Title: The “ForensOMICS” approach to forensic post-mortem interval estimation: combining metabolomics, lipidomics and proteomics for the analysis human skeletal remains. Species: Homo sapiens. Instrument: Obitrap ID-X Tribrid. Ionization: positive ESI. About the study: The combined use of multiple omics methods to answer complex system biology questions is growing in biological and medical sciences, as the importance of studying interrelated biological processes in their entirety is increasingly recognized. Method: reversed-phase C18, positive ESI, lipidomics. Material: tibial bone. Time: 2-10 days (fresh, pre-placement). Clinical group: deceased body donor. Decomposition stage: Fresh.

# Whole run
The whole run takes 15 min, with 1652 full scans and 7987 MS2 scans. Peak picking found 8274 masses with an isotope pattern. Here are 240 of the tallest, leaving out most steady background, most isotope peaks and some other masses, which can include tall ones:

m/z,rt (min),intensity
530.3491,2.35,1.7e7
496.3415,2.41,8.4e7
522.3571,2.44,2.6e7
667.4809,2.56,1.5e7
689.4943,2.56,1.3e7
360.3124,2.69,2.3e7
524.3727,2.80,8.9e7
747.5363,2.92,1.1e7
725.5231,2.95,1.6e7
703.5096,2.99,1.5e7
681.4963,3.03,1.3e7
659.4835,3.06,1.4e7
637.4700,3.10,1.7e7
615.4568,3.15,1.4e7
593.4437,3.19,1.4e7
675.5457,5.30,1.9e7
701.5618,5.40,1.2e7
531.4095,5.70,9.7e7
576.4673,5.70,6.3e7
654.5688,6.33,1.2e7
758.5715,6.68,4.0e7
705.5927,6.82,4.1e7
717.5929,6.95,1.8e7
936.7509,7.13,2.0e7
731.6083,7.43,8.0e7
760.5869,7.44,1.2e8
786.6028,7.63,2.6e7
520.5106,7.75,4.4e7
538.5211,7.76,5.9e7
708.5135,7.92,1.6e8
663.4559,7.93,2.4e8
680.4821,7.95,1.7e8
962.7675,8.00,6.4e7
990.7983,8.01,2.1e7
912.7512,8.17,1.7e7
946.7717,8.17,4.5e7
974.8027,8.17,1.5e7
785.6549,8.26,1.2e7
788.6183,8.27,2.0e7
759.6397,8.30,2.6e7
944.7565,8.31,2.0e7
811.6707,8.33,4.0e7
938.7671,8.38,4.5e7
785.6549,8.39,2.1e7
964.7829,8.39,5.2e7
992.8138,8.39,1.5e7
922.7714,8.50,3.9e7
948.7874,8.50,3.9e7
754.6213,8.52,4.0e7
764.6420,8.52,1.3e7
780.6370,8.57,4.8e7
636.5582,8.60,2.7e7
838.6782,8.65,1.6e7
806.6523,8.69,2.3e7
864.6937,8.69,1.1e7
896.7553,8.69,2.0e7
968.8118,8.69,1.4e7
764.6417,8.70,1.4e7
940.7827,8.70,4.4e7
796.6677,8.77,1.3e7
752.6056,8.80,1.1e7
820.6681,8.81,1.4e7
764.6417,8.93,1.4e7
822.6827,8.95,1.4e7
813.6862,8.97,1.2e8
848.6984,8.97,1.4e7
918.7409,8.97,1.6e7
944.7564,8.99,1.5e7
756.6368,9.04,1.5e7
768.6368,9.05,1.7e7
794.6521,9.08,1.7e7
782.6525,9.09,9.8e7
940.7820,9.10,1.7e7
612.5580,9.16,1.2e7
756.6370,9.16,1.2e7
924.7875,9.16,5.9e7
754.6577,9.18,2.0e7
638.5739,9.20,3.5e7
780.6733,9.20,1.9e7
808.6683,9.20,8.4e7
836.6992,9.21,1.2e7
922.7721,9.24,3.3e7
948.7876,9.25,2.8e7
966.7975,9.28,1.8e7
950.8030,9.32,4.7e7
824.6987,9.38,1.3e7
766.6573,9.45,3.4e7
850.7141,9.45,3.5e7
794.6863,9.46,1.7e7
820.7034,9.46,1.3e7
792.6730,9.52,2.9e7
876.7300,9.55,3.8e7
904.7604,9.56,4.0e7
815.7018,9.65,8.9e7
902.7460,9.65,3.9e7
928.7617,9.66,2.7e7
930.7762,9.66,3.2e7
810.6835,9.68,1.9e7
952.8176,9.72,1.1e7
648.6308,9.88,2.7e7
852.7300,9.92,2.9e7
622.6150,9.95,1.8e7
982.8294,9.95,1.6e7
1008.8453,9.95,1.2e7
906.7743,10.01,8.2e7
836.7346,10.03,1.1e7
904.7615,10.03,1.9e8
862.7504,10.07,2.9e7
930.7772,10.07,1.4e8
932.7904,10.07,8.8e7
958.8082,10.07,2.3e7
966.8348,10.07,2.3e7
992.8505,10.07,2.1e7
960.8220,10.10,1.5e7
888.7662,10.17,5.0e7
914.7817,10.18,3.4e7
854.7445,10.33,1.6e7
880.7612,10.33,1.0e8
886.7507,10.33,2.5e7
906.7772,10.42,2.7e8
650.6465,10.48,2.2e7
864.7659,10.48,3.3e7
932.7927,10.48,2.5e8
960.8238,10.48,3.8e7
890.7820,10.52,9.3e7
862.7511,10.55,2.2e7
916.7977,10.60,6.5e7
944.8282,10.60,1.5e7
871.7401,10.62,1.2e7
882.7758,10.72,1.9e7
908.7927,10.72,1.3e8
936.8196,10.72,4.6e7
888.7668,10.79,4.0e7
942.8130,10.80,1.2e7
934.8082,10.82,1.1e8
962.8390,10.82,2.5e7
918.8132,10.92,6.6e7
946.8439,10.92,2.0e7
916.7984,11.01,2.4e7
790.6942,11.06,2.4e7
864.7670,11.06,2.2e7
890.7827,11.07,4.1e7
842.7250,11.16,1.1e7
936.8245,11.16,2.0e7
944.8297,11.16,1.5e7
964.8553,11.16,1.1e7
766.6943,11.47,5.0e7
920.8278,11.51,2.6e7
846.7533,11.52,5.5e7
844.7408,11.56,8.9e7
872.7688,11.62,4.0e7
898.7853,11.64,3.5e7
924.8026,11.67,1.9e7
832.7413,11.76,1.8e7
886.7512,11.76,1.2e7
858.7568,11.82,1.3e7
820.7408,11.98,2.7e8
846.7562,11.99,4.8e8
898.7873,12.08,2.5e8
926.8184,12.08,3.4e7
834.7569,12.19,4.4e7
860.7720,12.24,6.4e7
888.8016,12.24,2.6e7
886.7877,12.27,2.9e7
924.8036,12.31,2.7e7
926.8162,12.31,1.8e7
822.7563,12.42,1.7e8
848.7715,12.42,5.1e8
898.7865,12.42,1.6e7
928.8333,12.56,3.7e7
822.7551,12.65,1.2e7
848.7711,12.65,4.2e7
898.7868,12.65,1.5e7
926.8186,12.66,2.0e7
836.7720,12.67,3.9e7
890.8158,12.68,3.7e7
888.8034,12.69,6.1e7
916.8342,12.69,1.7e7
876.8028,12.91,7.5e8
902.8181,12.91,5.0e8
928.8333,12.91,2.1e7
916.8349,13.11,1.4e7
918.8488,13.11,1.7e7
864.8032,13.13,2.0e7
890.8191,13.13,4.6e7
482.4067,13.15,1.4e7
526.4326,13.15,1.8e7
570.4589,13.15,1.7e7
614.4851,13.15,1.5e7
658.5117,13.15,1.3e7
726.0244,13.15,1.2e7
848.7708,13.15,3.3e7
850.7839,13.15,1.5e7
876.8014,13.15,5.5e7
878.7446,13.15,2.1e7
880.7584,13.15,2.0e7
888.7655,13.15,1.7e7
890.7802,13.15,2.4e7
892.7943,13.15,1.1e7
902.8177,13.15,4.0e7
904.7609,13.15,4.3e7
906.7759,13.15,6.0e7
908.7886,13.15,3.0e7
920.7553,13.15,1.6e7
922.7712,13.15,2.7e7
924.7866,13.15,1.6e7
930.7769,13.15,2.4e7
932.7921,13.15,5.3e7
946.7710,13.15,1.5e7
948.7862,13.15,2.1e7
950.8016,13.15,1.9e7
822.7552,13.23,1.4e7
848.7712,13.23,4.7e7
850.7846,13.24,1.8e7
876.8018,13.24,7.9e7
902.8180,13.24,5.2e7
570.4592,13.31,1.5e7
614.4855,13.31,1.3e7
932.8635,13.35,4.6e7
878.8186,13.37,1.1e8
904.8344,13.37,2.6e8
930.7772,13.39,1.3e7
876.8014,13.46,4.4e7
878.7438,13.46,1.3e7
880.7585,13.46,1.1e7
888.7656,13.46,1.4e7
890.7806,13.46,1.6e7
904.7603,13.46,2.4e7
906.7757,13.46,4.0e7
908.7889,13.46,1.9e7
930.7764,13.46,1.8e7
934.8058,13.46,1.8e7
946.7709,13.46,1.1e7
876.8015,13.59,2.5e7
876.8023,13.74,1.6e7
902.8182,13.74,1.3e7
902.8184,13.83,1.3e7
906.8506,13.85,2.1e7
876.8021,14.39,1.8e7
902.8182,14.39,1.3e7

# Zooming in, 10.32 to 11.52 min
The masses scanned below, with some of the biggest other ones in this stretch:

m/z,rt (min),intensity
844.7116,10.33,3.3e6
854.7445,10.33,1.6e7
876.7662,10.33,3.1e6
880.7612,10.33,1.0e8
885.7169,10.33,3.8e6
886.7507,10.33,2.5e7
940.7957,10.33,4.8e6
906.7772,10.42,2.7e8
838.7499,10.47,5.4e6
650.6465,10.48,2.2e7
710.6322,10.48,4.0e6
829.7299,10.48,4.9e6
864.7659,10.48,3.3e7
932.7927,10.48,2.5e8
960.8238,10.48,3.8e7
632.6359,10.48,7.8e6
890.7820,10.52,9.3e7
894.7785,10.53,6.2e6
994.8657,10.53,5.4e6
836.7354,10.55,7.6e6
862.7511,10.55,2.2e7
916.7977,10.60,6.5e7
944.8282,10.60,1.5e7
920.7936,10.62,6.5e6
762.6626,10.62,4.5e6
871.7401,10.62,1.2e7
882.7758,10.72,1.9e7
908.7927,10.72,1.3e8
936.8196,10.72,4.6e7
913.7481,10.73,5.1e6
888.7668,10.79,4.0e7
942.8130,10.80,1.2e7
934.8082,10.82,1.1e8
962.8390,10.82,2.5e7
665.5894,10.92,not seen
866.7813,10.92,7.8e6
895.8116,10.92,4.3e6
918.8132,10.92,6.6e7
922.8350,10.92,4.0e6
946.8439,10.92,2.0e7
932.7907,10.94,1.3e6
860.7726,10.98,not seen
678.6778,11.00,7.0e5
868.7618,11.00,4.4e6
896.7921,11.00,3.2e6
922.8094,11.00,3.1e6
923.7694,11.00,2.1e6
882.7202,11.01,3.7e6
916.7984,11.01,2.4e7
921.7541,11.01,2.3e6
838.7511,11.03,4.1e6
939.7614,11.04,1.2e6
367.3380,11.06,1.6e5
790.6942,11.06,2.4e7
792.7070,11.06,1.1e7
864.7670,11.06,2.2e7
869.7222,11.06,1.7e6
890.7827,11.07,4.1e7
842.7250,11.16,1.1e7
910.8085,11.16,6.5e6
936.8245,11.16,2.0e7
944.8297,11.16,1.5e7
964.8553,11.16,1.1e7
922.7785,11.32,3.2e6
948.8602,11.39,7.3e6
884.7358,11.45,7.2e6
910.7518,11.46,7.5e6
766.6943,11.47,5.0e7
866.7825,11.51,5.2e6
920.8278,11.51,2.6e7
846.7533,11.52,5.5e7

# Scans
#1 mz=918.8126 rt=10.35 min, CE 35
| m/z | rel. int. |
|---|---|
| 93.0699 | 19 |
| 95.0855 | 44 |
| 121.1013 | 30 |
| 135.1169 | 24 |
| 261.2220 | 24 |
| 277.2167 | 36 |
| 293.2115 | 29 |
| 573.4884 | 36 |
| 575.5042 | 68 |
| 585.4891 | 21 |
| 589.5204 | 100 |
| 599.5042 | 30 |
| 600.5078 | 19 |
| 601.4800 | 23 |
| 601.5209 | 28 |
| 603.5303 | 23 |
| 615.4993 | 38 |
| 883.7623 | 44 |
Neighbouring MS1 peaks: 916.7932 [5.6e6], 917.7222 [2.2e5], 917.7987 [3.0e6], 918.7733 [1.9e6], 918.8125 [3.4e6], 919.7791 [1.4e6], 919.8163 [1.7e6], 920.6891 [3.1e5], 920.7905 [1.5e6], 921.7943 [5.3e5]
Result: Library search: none. No confident formula. Fragments with one fitting formula: 95.0855 C7H11+, 93.0699 C7H9+.

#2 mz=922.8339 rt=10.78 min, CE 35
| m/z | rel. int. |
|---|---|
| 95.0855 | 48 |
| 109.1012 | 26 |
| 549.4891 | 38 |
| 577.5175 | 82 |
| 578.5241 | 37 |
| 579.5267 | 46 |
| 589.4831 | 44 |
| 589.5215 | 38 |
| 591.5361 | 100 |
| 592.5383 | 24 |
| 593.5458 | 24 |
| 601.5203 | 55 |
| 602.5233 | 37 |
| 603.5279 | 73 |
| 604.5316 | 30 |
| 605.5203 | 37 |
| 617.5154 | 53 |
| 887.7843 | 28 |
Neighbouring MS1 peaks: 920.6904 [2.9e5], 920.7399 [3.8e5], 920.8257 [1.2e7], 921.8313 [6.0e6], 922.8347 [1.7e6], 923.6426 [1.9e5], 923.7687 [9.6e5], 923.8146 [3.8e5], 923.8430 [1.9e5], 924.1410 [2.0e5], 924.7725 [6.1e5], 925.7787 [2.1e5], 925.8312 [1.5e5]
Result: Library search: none. No confident formula. Fragments with one fitting formula: 109.1012 C8H13+, 95.0855 C7H11+.

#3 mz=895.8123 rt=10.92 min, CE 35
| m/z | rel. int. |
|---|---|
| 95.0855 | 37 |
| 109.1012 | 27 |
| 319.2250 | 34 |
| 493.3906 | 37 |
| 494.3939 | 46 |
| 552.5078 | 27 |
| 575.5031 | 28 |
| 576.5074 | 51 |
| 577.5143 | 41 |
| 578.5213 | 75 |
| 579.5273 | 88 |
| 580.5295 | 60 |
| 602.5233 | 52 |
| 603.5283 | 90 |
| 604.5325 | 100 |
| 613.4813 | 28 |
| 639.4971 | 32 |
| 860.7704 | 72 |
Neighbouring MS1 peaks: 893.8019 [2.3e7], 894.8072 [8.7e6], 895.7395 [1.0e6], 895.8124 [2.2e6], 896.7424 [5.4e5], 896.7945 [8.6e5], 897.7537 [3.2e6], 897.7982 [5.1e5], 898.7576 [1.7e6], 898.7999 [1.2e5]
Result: Tentative composition C54H107N2O7+. Another ion of the same compound would help confirm this.

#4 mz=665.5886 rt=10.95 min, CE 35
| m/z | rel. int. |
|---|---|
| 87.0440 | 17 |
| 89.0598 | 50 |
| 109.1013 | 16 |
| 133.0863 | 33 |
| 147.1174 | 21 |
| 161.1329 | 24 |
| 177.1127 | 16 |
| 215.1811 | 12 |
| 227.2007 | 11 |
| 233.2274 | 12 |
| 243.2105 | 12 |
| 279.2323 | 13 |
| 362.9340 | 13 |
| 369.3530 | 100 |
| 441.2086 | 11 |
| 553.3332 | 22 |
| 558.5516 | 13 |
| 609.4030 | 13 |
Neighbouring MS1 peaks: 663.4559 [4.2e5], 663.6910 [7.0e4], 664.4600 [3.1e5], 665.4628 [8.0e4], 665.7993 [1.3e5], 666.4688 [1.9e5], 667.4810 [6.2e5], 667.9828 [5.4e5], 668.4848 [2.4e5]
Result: C45H77O3+; most likely C45H76O3 as [M+H]+. No structure assigned. Estimated probability 0.99. Class: Steroids and steroid derivatives.
Peak assignments: 369.3530: C27H45+; 279.2323: C18H31O2+; 243.2105: C18H27+; 233.2274: C17H29+; 227.2007: C14H27O2+; 161.1329: C12H17+; 147.1174: C11H15+; 109.1013: C8H13+; 87.0440: C4H7O2+

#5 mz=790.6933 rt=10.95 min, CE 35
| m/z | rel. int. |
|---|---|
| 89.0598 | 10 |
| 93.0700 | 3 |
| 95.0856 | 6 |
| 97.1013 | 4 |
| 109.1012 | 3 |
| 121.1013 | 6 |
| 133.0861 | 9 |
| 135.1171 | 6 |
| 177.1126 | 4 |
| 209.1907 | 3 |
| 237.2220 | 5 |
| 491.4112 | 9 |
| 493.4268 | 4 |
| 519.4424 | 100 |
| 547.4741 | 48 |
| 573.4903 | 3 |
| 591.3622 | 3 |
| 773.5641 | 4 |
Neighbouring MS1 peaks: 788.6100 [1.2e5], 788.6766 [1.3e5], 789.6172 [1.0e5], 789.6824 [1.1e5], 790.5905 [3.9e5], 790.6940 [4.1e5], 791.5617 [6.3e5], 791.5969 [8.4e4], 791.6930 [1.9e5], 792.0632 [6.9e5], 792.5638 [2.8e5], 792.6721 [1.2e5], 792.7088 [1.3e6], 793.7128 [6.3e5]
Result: [M+NH4]+ of TG 46:3, C49H88O6 (rule-based lipid annotation).
Peak assignments: 547.4741: C35H63O4+; 519.4424: C33H59O4+; 493.4268: C31H57O4+; 491.4112: C31H55O4+; 237.2220: C16H29O+; 95.0856: C7H11+

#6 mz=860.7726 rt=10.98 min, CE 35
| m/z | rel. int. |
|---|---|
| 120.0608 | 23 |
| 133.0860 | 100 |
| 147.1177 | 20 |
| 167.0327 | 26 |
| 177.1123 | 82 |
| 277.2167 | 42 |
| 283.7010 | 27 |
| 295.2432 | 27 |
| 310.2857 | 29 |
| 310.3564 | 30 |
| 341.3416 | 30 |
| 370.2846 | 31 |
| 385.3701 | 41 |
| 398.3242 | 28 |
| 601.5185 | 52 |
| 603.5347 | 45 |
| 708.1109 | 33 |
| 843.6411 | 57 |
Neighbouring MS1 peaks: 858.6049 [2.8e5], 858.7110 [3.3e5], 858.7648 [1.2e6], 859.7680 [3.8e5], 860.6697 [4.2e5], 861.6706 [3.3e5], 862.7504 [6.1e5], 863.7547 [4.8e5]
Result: Composition C54H102NO6+; not identified further. Estimated probability 1.00. Class: Glycerolipids.
Peak assignments: 603.5347: C39H71O4+; 601.5185: C39H69O4+; 385.3701: C27H47N+•; 341.3416: C22H45O2+; 295.2432: C22H31+; 277.2167: C18H29O2+; 147.1177: C11H15+

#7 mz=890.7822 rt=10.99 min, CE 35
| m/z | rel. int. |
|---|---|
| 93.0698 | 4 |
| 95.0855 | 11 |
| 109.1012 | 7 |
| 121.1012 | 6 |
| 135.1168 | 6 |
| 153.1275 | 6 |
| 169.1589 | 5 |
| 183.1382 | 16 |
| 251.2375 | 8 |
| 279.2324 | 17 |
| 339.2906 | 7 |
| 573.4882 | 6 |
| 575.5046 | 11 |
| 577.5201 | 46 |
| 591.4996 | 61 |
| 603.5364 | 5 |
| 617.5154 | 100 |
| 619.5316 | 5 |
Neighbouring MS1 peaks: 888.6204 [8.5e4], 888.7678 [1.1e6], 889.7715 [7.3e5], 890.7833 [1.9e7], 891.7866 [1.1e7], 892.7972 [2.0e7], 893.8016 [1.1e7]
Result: C55H104NO7+; most likely C55H100O7 as [M+NH4]+. No structure assigned. Estimated probability 0.99. Class: Glycerolipids.
Peak assignments: 619.5316: C39H71O5+; 617.5154: C39H69O5+; 603.5364: C39H71O4+; 591.4996: C37H67O5+; 577.5201: C37H69O4+; 575.5046: C37H67O4+; 573.4882: C37H65O4+; 339.2906: C21H39O3+; 279.2324: C18H31O2+; 251.2375: C17H31O+; 183.1382: C11H19O2+; 169.1589: C11H21O+; 153.1275: C10H17O+; 109.1012: C8H13+; 95.0855: C7H11+; 93.0698: C7H9+

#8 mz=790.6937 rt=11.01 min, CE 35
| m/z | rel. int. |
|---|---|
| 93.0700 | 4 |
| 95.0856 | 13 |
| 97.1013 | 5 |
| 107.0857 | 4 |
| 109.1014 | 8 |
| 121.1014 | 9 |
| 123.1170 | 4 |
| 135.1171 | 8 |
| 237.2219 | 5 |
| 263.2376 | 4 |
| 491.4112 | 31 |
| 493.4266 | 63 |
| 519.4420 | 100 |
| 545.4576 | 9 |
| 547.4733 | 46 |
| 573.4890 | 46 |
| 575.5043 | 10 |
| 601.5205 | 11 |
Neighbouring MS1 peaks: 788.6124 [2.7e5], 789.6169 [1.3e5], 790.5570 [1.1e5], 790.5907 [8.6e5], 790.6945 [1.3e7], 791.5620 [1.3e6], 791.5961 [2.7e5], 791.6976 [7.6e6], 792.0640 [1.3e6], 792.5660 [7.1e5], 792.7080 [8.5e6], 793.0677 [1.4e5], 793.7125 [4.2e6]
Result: Lipid: TG 46:3 (C49H88O6, [M+NH4]+).
Peak assignments: 601.5205: C39H69O4+; 575.5043: C37H67O4+; 573.4890: C37H65O4+; 547.4733: C35H63O4+; 545.4576: C35H61O4+; 519.4420: C33H59O4+; 493.4266: C31H57O4+; 491.4112: C31H55O4+; 237.2219: C16H29O+; 123.1170: C9H15+; 109.1014: C8H13+; 97.1013: C7H13+; 95.0856: C7H11+; 93.0700: C7H9+

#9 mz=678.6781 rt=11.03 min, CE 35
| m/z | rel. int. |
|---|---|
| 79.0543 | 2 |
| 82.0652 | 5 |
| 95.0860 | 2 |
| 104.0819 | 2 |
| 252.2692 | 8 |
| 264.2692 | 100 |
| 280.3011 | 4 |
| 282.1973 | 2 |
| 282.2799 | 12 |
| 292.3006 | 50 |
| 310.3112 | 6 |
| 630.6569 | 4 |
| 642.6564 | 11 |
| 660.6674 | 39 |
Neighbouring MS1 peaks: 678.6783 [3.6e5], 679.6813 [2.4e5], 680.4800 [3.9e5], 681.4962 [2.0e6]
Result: [M+H]+ of Cer 44:1;O2, C44H87NO3 (rule-based lipid annotation).
Peak assignments: 660.6674: C44H86NO2+ (H2O lost); 642.6564: C44H84NO+ (2 H2O lost); 630.6569: C43H84NO+ (CH4O2 lost); 310.3112: C20H40NO+; 292.3006: C20H38N+; 282.2799: C18H36NO+; 280.3011: C19H38N+; 264.2692: C18H34N+; 252.2692: C17H34N+; 82.0652: C5H8N+

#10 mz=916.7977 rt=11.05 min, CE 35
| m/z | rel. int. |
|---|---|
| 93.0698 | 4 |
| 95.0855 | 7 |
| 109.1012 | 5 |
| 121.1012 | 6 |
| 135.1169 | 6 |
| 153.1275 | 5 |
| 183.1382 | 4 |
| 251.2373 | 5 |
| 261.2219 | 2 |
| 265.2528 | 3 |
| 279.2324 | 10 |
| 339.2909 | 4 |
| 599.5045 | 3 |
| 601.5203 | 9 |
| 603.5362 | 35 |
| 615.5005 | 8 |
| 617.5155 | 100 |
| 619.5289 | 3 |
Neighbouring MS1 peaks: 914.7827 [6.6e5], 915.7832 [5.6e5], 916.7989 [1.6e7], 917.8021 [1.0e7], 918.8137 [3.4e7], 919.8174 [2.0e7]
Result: Tentative composition C57H106NO7+.
Peak assignments: 617.5155: C39H69O5+; 615.5005: C39H67O5+; 603.5362: C39H71O4+; 601.5203: C39H69O4+; 279.2324: C18H31O2+; 251.2373: C17H31O+; 153.1275: C10H17O+; 109.1012: C8H13+; 95.0855: C7H11+

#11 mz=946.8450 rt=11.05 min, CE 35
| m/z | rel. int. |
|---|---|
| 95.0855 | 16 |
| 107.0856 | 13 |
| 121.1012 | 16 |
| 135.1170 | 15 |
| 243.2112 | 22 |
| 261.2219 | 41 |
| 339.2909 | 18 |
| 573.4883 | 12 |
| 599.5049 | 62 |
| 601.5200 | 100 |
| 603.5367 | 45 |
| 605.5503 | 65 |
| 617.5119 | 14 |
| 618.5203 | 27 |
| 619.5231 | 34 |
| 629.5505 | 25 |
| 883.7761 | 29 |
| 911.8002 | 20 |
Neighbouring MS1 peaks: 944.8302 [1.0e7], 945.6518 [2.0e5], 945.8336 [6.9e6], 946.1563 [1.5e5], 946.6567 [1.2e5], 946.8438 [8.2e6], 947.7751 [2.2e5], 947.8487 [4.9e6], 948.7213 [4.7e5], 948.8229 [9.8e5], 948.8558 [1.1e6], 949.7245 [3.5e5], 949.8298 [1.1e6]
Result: Tentative composition C59H112NO7+.
Peak assignments: 883.7761: C57H103O6+; 629.5505: C41H73O4+; 618.5203: C39H70O5+•; 617.5119: C39H69O5+; 605.5503: C39H73O4+; 603.5367: C39H71O4+; 601.5200: C39H69O4+; 573.4883: C37H65O4+; 339.2909: C21H39O3+; 261.2219: C18H29O+; 243.2112: C18H27+; 107.0856: C8H11+; 95.0855: C7H11+

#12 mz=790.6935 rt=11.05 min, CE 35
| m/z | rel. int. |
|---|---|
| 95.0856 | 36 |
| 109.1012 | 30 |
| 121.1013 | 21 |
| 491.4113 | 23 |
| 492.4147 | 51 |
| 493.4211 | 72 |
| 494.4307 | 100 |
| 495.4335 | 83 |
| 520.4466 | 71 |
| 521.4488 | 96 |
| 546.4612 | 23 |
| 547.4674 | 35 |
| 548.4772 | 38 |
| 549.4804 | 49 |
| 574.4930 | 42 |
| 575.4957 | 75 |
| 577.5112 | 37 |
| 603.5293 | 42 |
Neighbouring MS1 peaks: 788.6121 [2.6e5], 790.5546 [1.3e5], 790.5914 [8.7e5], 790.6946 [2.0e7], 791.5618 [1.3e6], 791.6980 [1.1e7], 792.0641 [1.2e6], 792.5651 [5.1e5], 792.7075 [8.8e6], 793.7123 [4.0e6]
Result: Composition C49H92NO6+; not identified further.

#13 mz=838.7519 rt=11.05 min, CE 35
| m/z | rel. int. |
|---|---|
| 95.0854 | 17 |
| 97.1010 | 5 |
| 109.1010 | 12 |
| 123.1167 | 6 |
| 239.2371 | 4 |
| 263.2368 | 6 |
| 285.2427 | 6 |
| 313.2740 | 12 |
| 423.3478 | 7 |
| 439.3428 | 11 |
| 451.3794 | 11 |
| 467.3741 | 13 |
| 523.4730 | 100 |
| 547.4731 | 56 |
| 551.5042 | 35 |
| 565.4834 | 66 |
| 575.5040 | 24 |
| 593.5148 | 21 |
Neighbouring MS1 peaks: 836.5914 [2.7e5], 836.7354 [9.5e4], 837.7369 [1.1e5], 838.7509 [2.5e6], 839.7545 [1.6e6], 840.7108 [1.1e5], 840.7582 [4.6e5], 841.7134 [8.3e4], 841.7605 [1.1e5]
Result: Tentative composition C51H100NO7+.
Peak assignments: 593.5148: C37H69O5+; 565.4834: C35H65O5+; 551.5042: C35H67O4+; 523.4730: C33H63O4+; 467.3741: C28H51O5+; 451.3794: C28H51O4+; 439.3428: C26H47O5+; 423.3478: C26H47O4+; 313.2740: C19H37O3+; 285.2427: C17H33O3+; 263.2368: C18H31O+; 239.2371: C16H31O+; 123.1167: C9H15+; 109.1010: C8H13+; 97.1010: C7H13+; 95.0854: C7H11+

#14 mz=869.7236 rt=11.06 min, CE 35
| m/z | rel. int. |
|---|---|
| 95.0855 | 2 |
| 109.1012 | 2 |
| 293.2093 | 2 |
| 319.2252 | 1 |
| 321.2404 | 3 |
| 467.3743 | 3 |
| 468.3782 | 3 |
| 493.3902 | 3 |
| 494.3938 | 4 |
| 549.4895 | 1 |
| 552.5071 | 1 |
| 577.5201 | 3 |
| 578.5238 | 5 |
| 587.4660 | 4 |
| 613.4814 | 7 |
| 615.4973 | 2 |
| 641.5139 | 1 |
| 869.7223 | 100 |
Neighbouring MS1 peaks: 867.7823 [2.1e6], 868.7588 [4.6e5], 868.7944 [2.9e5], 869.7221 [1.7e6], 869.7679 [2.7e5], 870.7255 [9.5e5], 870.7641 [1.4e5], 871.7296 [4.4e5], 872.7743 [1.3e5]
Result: Tentative composition C53H98NaO7+.
Peak assignments: 869.7223: C53H98NaO7+ precursor; 641.5139: C39H70NaO5+; 613.4814: C37H66NaO5+; 577.5201: C37H69O4+; 549.4895: C35H65O4+; 493.3902: C30H53O5+; 467.3743: C28H51O5+; 321.2404: C18H34NaO3+; 319.2252: C18H32NaO3+; 293.2093: C16H30NaO3+; 109.1012: C8H13+; 95.0855: C7H11+

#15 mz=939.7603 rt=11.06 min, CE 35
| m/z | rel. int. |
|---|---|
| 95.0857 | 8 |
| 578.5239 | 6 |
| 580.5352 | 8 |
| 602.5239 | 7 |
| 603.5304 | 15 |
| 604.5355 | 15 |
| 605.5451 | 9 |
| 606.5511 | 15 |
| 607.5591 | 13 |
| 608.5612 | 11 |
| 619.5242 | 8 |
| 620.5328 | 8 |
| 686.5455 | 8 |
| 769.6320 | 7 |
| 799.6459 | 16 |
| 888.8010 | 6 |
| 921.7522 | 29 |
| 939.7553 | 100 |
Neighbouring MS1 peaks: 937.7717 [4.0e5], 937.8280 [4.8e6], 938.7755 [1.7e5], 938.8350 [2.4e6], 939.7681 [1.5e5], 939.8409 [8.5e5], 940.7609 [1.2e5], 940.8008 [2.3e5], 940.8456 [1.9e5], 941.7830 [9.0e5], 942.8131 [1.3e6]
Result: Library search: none. No confident formula. Fragments with one fitting formula: 95.0857 C7H11+. The spectrum may be mixed.

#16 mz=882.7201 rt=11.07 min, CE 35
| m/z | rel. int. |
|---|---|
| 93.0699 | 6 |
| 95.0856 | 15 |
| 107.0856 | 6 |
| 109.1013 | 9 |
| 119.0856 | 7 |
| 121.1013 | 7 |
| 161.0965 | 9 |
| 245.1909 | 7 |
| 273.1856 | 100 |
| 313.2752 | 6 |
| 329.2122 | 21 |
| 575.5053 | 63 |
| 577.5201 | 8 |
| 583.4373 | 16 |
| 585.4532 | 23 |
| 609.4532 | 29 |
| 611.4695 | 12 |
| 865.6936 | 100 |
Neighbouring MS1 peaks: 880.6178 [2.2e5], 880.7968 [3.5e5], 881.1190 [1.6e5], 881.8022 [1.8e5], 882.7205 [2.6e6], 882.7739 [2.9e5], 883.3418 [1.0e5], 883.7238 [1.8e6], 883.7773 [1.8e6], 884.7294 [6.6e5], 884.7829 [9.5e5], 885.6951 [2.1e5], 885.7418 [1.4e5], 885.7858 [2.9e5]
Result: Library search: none. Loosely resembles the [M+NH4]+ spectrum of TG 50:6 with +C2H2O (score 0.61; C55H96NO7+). No confident formula. Losses from the precursor: NH3 to 865.6936. Fragments with one fitting formula: 119.0856 C9H11+, 109.1013 C8H13+, 107.0856 C8H11+, 95.0856 C7H11+, 93.0699 C7H9+.

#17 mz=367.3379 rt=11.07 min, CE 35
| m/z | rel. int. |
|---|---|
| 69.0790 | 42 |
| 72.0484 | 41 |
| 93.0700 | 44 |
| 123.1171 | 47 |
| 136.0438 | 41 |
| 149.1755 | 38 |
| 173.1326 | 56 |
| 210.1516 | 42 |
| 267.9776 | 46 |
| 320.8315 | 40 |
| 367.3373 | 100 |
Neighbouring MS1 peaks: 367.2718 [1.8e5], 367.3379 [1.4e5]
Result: Composition C27H43+; not identified further. This scan alone may not settle the call. Some main peaks are unassigned, so the spectrum may be mixed. The spectrum may be mixed.

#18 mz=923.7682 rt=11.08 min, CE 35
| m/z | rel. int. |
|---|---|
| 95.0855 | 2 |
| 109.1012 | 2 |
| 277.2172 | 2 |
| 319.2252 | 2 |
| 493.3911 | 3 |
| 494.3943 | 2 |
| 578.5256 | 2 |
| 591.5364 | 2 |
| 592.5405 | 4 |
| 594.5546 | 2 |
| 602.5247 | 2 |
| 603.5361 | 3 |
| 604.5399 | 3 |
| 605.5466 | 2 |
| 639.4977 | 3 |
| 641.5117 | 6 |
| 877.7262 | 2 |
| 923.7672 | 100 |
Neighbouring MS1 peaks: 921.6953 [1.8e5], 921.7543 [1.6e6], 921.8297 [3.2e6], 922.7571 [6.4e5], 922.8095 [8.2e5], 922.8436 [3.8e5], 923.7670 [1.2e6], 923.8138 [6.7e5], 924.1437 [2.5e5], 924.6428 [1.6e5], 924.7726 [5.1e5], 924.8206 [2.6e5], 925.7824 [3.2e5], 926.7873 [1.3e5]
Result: Tentative composition C57H104NaO7+.
Peak assignments: 923.7672: C57H104NaO7+ precursor; 877.7262: C55H98NaO6+ (C2H6O lost); 639.4977: C39H68NaO5+; 605.5466: C37H74NaO4+; 603.5361: C39H71O4+; 591.5364: C38H71O4+; 493.3911: C30H53O5+; 319.2252: C18H32NaO3+; 277.2172: C18H29O2+; 109.1012: C8H13+; 95.0855: C7H11+

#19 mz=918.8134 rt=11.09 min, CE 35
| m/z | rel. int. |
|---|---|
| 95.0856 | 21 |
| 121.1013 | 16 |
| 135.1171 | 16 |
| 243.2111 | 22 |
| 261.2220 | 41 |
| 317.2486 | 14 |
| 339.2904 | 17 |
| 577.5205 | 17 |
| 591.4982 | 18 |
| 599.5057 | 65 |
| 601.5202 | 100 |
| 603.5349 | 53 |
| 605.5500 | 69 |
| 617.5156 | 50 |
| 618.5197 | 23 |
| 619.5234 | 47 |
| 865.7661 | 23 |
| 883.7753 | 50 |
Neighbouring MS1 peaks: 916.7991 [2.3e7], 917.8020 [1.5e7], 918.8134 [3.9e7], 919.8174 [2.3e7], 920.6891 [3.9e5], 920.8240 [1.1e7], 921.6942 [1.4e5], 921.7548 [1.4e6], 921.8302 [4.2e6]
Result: Tentative composition C57H108NO7+.
Peak assignments: 883.7753: C57H103O6+ (H2O + NH3 lost); 865.7661: C57H101O5+ (2 H2O + NH3 lost); 617.5156: C39H69O5+; 605.5500: C39H73O4+; 603.5349: C39H71O4+; 601.5202: C39H69O4+; 591.4982: C37H67O5+; 577.5205: C37H69O4+; 339.2904: C21H39O3+; 317.2486: C21H33O2+; 261.2220: C18H29O+; 243.2111: C18H27+; 95.0856: C7H11+

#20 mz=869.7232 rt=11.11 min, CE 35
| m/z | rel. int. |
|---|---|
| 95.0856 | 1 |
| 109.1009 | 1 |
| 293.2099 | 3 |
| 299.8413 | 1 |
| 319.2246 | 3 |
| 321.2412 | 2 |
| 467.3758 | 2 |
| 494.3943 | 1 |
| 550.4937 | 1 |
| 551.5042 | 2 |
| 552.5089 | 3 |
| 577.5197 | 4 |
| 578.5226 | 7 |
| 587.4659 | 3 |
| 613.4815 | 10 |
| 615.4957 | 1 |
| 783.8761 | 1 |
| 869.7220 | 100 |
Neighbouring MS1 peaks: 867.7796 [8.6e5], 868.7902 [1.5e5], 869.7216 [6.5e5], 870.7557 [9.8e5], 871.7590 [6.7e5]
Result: Tentative composition C53H98NaO7+.
Peak assignments: 869.7220: C53H98NaO7+ precursor; 615.4957: C37H68NaO5+; 613.4815: C37H66NaO5+; 551.5042: C35H67O4+; 321.2412: C18H34NaO3+; 319.2246: C18H32NaO3+; 293.2099: C16H30NaO3+; 109.1009: C8H13+; 95.0856: C7H11+

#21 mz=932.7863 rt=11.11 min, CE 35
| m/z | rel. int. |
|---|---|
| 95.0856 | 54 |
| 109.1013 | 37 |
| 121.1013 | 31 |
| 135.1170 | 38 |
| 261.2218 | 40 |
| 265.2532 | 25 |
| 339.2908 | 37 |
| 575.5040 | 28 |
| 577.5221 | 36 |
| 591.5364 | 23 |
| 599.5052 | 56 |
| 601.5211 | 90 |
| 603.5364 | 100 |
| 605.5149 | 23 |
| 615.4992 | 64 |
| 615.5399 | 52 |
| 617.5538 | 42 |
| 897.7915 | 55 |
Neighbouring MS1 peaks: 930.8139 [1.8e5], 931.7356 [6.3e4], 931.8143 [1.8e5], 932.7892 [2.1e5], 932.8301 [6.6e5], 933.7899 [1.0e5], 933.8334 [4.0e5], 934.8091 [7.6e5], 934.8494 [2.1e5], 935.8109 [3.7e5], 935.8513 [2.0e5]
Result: Tentative composition C55H107NNaO8+. Another ion of the same compound would help confirm this. Estimated probability 0.59. The spectrum may be mixed.
Peak assignments: 615.4992: C37H68NaO5+; 605.5149: C38H69O5+; 603.5364: C39H71O4+; 591.5364: C38H71O4+; 577.5221: C37H69O4+; 339.2908: C21H39O3+; 265.2532: C18H33O+; 261.2218: C18H29O+; 109.1013: C8H13+; 95.0856: C7H11+

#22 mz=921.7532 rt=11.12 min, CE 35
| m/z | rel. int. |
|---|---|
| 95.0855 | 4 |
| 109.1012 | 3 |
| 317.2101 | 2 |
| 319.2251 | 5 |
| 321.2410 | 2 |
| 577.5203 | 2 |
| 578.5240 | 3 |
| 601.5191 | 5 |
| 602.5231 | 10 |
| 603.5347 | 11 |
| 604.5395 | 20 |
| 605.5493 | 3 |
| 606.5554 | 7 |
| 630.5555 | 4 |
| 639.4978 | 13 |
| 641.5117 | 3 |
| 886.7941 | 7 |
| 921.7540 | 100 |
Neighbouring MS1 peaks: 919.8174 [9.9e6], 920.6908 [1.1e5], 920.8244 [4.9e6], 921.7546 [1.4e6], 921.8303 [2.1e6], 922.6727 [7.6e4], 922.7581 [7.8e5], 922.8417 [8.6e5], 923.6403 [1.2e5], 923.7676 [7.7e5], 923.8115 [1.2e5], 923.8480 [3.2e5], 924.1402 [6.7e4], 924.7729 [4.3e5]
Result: Tentative composition C57H102NaO7+. The spectrum may be mixed.
Peak assignments: 921.7540: C57H102NaO7+ precursor; 577.5203: C37H69O4+; 321.2410: C18H34NaO3+; 319.2251: C18H32NaO3+; 109.1012: C8H13+; 95.0855: C7H11+

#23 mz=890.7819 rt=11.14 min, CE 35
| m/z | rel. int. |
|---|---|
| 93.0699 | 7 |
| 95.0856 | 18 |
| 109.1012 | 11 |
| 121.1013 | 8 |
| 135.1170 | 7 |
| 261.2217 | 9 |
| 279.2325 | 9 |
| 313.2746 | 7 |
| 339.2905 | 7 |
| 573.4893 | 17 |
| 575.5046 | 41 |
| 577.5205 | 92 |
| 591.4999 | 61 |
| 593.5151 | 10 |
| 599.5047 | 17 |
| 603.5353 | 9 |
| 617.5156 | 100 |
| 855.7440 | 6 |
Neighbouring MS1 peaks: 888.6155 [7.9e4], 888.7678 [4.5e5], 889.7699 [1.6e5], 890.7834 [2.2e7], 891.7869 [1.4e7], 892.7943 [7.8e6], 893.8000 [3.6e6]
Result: Level 3: C55H100O7 | [M+NH4]+ | TG 52:3;O or isomer. Belongs to triacylglycerol.
Peak assignments: 855.7440: C55H99O6+ (H2O + NH3 lost); 617.5156: C39H69O5+; 603.5353: C39H71O4+; 575.5046: C37H67O4+

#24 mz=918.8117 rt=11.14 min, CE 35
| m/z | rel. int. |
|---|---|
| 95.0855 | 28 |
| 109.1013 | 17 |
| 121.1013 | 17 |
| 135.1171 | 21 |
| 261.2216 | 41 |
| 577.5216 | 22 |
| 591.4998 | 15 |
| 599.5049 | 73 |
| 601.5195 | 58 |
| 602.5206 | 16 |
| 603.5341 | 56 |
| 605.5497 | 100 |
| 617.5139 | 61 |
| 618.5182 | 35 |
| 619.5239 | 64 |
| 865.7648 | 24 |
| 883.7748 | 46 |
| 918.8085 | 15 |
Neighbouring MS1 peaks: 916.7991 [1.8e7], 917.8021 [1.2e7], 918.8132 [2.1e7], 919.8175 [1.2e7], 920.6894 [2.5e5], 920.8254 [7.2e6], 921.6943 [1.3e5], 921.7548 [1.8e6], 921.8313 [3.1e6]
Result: Tentative composition C57H108NO7+.
Peak assignments: 918.8085: C57H108NO7+ precursor; 883.7748: C57H103O6+ (H2O + NH3 lost); 865.7648: C57H101O5+ (2 H2O + NH3 lost); 617.5139: C39H69O5+; 605.5497: C39H73O4+; 603.5341: C39H71O4+; 601.5195: C39H69O4+; 591.4998: C37H67O5+; 577.5216: C37H69O4+; 261.2216: C18H29O+; 109.1013: C8H13+; 95.0855: C7H11+

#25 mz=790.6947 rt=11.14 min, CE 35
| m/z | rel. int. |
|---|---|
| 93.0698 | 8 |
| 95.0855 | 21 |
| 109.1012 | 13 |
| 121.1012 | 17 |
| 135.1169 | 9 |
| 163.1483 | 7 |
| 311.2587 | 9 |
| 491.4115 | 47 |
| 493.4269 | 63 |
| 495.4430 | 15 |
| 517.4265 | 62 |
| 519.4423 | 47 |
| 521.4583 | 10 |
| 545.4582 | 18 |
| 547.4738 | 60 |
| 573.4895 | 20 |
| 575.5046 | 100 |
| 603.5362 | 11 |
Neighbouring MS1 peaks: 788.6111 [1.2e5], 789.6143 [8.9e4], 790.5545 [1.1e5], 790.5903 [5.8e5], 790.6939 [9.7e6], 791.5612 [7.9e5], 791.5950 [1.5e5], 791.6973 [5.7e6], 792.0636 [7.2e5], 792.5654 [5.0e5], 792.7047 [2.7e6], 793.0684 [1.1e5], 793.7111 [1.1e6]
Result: Lipid: TG 46:3 (C49H88O6, [M+NH4]+).
Peak assignments: 603.5362: C39H71O4+; 575.5046: C37H67O4+; 573.4895: C37H65O4+; 547.4738: C35H63O4+; 545.4582: C35H61O4+; 521.4583: C33H61O4+; 519.4423: C33H59O4+; 517.4265: C33H57O4+; 495.4430: C31H59O4+; 493.4269: C31H57O4+; 491.4115: C31H55O4+; 311.2587: C19H35O3+; 163.1483: C12H19+; 109.1012: C8H13+; 95.0855: C7H11+; 93.0698: C7H9+

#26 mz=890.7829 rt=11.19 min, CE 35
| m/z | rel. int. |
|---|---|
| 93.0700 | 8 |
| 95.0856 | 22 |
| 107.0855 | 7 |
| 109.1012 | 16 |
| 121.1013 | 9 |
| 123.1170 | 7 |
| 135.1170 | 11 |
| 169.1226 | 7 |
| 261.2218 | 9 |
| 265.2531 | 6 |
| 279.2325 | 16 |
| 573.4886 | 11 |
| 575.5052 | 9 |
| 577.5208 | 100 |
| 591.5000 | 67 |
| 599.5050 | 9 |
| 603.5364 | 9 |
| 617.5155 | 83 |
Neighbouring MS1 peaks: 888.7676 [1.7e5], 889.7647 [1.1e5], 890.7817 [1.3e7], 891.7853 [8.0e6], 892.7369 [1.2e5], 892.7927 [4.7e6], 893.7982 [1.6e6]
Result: C55H104NO7+; most likely C55H100O7 as [M+NH4]+. No structure assigned. Estimated probability 0.98. Class: Glycerolipids.
Peak assignments: 617.5155: C39H69O5+; 603.5364: C39H71O4+; 591.5000: C37H67O5+; 577.5208: C37H69O4+; 575.5052: C37H67O4+; 573.4886: C37H65O4+; 279.2325: C18H31O2+; 265.2531: C18H33O+; 261.2218: C18H29O+; 169.1226: C10H17O2+; 123.1170: C9H15+; 109.1012: C8H13+; 107.0855: C8H11+; 95.0856: C7H11+; 93.0700: C7H9+

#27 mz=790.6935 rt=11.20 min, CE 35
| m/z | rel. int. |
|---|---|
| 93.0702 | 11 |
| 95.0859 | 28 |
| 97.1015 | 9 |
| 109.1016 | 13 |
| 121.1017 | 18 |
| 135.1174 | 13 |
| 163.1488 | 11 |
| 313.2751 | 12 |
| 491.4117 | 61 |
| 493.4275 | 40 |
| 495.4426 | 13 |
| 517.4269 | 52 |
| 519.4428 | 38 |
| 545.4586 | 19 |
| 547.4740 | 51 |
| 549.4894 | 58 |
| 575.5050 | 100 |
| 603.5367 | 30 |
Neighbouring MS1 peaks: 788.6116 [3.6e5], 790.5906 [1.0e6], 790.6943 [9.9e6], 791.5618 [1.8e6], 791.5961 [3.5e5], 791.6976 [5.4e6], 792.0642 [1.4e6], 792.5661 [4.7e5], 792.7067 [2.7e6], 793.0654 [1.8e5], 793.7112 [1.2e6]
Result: Lipid: TG 46:3 (C49H88O6, [M+NH4]+).
Peak assignments: 603.5367: C39H71O4+; 575.5050: C37H67O4+; 549.4894: C35H65O4+; 547.4740: C35H63O4+; 545.4586: C35H61O4+; 519.4428: C33H59O4+; 517.4269: C33H57O4+; 495.4426: C31H59O4+; 493.4275: C31H57O4+; 491.4117: C31H55O4+; 313.2751: C19H37O3+; 163.1488: C12H19+; 109.1016: C8H13+; 97.1015: C7H13+; 95.0859: C7H11+; 93.0702: C7H9+

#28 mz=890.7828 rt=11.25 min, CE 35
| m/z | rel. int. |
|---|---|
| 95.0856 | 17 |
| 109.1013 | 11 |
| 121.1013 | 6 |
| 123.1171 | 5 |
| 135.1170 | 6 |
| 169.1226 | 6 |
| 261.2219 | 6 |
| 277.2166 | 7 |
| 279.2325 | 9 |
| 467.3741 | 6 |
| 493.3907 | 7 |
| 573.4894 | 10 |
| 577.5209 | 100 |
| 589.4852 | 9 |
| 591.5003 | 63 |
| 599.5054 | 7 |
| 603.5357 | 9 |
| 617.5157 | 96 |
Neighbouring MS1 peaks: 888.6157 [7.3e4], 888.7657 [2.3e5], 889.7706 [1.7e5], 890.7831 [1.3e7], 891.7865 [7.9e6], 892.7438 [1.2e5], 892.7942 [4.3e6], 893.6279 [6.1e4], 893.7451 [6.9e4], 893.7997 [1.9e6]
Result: Level 3: C55H100O7 | [M+NH4]+ | TG 52:3;O or isomer. (triacylglycerol).
Peak assignments: 617.5157: C39H69O5+; 603.5357: C39H71O4+; 591.5003: C37H67O5+; 577.5209: C37H69O4+; 573.4894: C37H65O4+; 279.2325: C18H31O2+; 261.2219: C18H29O+; 109.1013: C8H13+; 95.0856: C7H11+

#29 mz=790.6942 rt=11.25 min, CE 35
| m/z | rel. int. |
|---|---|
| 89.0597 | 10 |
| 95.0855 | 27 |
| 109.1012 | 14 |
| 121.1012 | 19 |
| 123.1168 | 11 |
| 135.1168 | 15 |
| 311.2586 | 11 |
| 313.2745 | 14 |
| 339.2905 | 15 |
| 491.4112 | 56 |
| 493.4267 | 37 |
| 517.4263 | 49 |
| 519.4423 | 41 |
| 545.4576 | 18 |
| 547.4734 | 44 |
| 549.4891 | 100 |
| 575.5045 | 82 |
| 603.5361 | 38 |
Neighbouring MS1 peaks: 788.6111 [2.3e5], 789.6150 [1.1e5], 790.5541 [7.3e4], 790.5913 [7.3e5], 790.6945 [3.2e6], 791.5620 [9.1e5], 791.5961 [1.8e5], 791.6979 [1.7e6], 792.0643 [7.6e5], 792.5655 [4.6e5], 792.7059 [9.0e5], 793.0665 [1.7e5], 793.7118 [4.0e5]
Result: Level 3: TG 46:3 | C49H88O6 | [M+NH4]+.
Peak assignments: 603.5361: C39H71O4+; 575.5045: C37H67O4+; 549.4891: C35H65O4+; 547.4734: C35H63O4+; 545.4576: C35H61O4+; 519.4423: C33H59O4+; 517.4263: C33H57O4+; 493.4267: C31H57O4+; 491.4112: C31H55O4+; 339.2905: C21H39O3+; 313.2745: C19H37O3+; 311.2586: C19H35O3+; 123.1168: C9H15+; 109.1012: C8H13+; 95.0855: C7H11+

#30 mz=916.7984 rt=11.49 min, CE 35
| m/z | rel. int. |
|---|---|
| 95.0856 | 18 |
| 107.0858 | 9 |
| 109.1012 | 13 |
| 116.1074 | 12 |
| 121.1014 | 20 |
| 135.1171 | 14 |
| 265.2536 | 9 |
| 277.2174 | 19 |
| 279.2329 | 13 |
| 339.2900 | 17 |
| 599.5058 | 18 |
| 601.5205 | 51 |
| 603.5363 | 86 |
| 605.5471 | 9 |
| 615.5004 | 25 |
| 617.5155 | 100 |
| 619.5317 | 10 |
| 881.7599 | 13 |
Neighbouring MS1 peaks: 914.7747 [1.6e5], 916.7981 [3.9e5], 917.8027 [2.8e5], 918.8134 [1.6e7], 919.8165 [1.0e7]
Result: Tentative composition C57H106NO7+.
Peak assignments: 881.7599: C57H101O6+ (H2O + NH3 lost); 619.5317: C39H71O5+; 617.5155: C39H69O5+; 615.5004: C39H67O5+; 603.5363: C39H71O4+; 601.5205: C39H69O4+; 599.5058: C39H67O4+; 339.2900: C21H39O3+; 279.2329: C18H31O2+; 277.2174: C18H29O2+; 265.2536: C18H33O+; 109.1012: C8H13+; 107.0858: C8H11+; 95.0856: C7H11+

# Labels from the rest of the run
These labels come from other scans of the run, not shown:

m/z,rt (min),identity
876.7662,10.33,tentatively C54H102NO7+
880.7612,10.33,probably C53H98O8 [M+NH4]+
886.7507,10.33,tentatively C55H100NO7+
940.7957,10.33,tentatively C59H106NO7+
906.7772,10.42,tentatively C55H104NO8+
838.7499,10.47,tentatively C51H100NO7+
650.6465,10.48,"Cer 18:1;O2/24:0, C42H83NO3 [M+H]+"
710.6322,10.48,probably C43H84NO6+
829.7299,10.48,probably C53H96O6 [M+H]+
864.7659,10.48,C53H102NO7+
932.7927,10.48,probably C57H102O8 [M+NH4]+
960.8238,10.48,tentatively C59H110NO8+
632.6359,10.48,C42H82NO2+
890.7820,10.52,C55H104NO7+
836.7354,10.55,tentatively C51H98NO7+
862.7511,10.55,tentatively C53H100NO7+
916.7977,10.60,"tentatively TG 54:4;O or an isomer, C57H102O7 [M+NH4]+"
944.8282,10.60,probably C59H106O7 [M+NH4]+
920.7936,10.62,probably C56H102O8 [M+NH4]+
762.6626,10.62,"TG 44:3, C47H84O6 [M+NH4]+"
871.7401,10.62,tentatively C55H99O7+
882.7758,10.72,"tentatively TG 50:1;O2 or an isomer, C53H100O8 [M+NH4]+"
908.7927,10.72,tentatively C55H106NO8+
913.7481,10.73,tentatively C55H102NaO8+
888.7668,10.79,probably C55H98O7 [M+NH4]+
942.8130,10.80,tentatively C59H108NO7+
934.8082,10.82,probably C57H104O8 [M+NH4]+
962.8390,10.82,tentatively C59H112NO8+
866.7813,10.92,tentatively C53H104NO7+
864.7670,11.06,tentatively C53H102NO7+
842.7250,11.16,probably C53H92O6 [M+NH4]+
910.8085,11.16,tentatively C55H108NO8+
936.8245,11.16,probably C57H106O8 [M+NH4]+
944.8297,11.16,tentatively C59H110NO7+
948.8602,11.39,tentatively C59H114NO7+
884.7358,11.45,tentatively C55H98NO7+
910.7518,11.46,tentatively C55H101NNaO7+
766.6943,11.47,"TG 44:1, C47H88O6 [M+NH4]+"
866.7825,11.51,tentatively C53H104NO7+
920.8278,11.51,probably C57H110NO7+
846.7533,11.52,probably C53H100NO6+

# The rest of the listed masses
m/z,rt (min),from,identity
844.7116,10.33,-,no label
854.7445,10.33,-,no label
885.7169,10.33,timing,probably [M+Na]+ of the molecule that gives 880.7612 (C53H98O8)
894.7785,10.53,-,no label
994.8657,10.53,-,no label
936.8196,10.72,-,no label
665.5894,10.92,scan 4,"probably C45H76O3 [M+H]+ (not in the survey scan, so doubtful)"
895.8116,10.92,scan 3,tentatively C54H107N2O7+
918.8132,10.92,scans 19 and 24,tentatively C57H108NO7+
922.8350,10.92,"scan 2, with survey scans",probably an isotope peak of 920.8257
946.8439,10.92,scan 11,tentatively C59H112NO7+
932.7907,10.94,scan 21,tentatively C55H107NNaO8+ (the spectrum may be mixed)
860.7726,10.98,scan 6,"C54H102NO6+ (not in the survey scan, so doubtful)"
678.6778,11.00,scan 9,"Cer 44:1;O2, C44H87NO3 [M+H]+"
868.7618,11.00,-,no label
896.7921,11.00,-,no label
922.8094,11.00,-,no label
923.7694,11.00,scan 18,tentatively C57H104NaO7+
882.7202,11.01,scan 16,no label
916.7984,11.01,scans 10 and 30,tentatively C57H106NO7+
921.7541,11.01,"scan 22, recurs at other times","tentatively C57H102NaO7+ (the spectrum may be mixed) (perhaps background, or a peak's tail)"
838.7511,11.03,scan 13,tentatively C51H100NO7+
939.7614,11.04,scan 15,no label
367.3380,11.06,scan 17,probably C27H43+ (the spectrum may be mixed)
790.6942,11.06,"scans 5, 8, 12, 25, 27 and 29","TG 46:3, C49H88O6 [M+NH4]+"
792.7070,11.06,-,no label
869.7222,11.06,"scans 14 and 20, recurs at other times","tentatively C53H98NaO7+ (perhaps background, or a peak's tail)"
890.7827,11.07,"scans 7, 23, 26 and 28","tentatively TG 52:3;O or an isomer, C55H100O7 [M+NH4]+"
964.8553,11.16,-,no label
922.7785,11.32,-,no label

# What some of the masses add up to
- At 10.33 min, 2 masses probably come from one molecule, C53H98O8: 880.7612 [M+NH4]+ and 885.7169 [M+Na]+.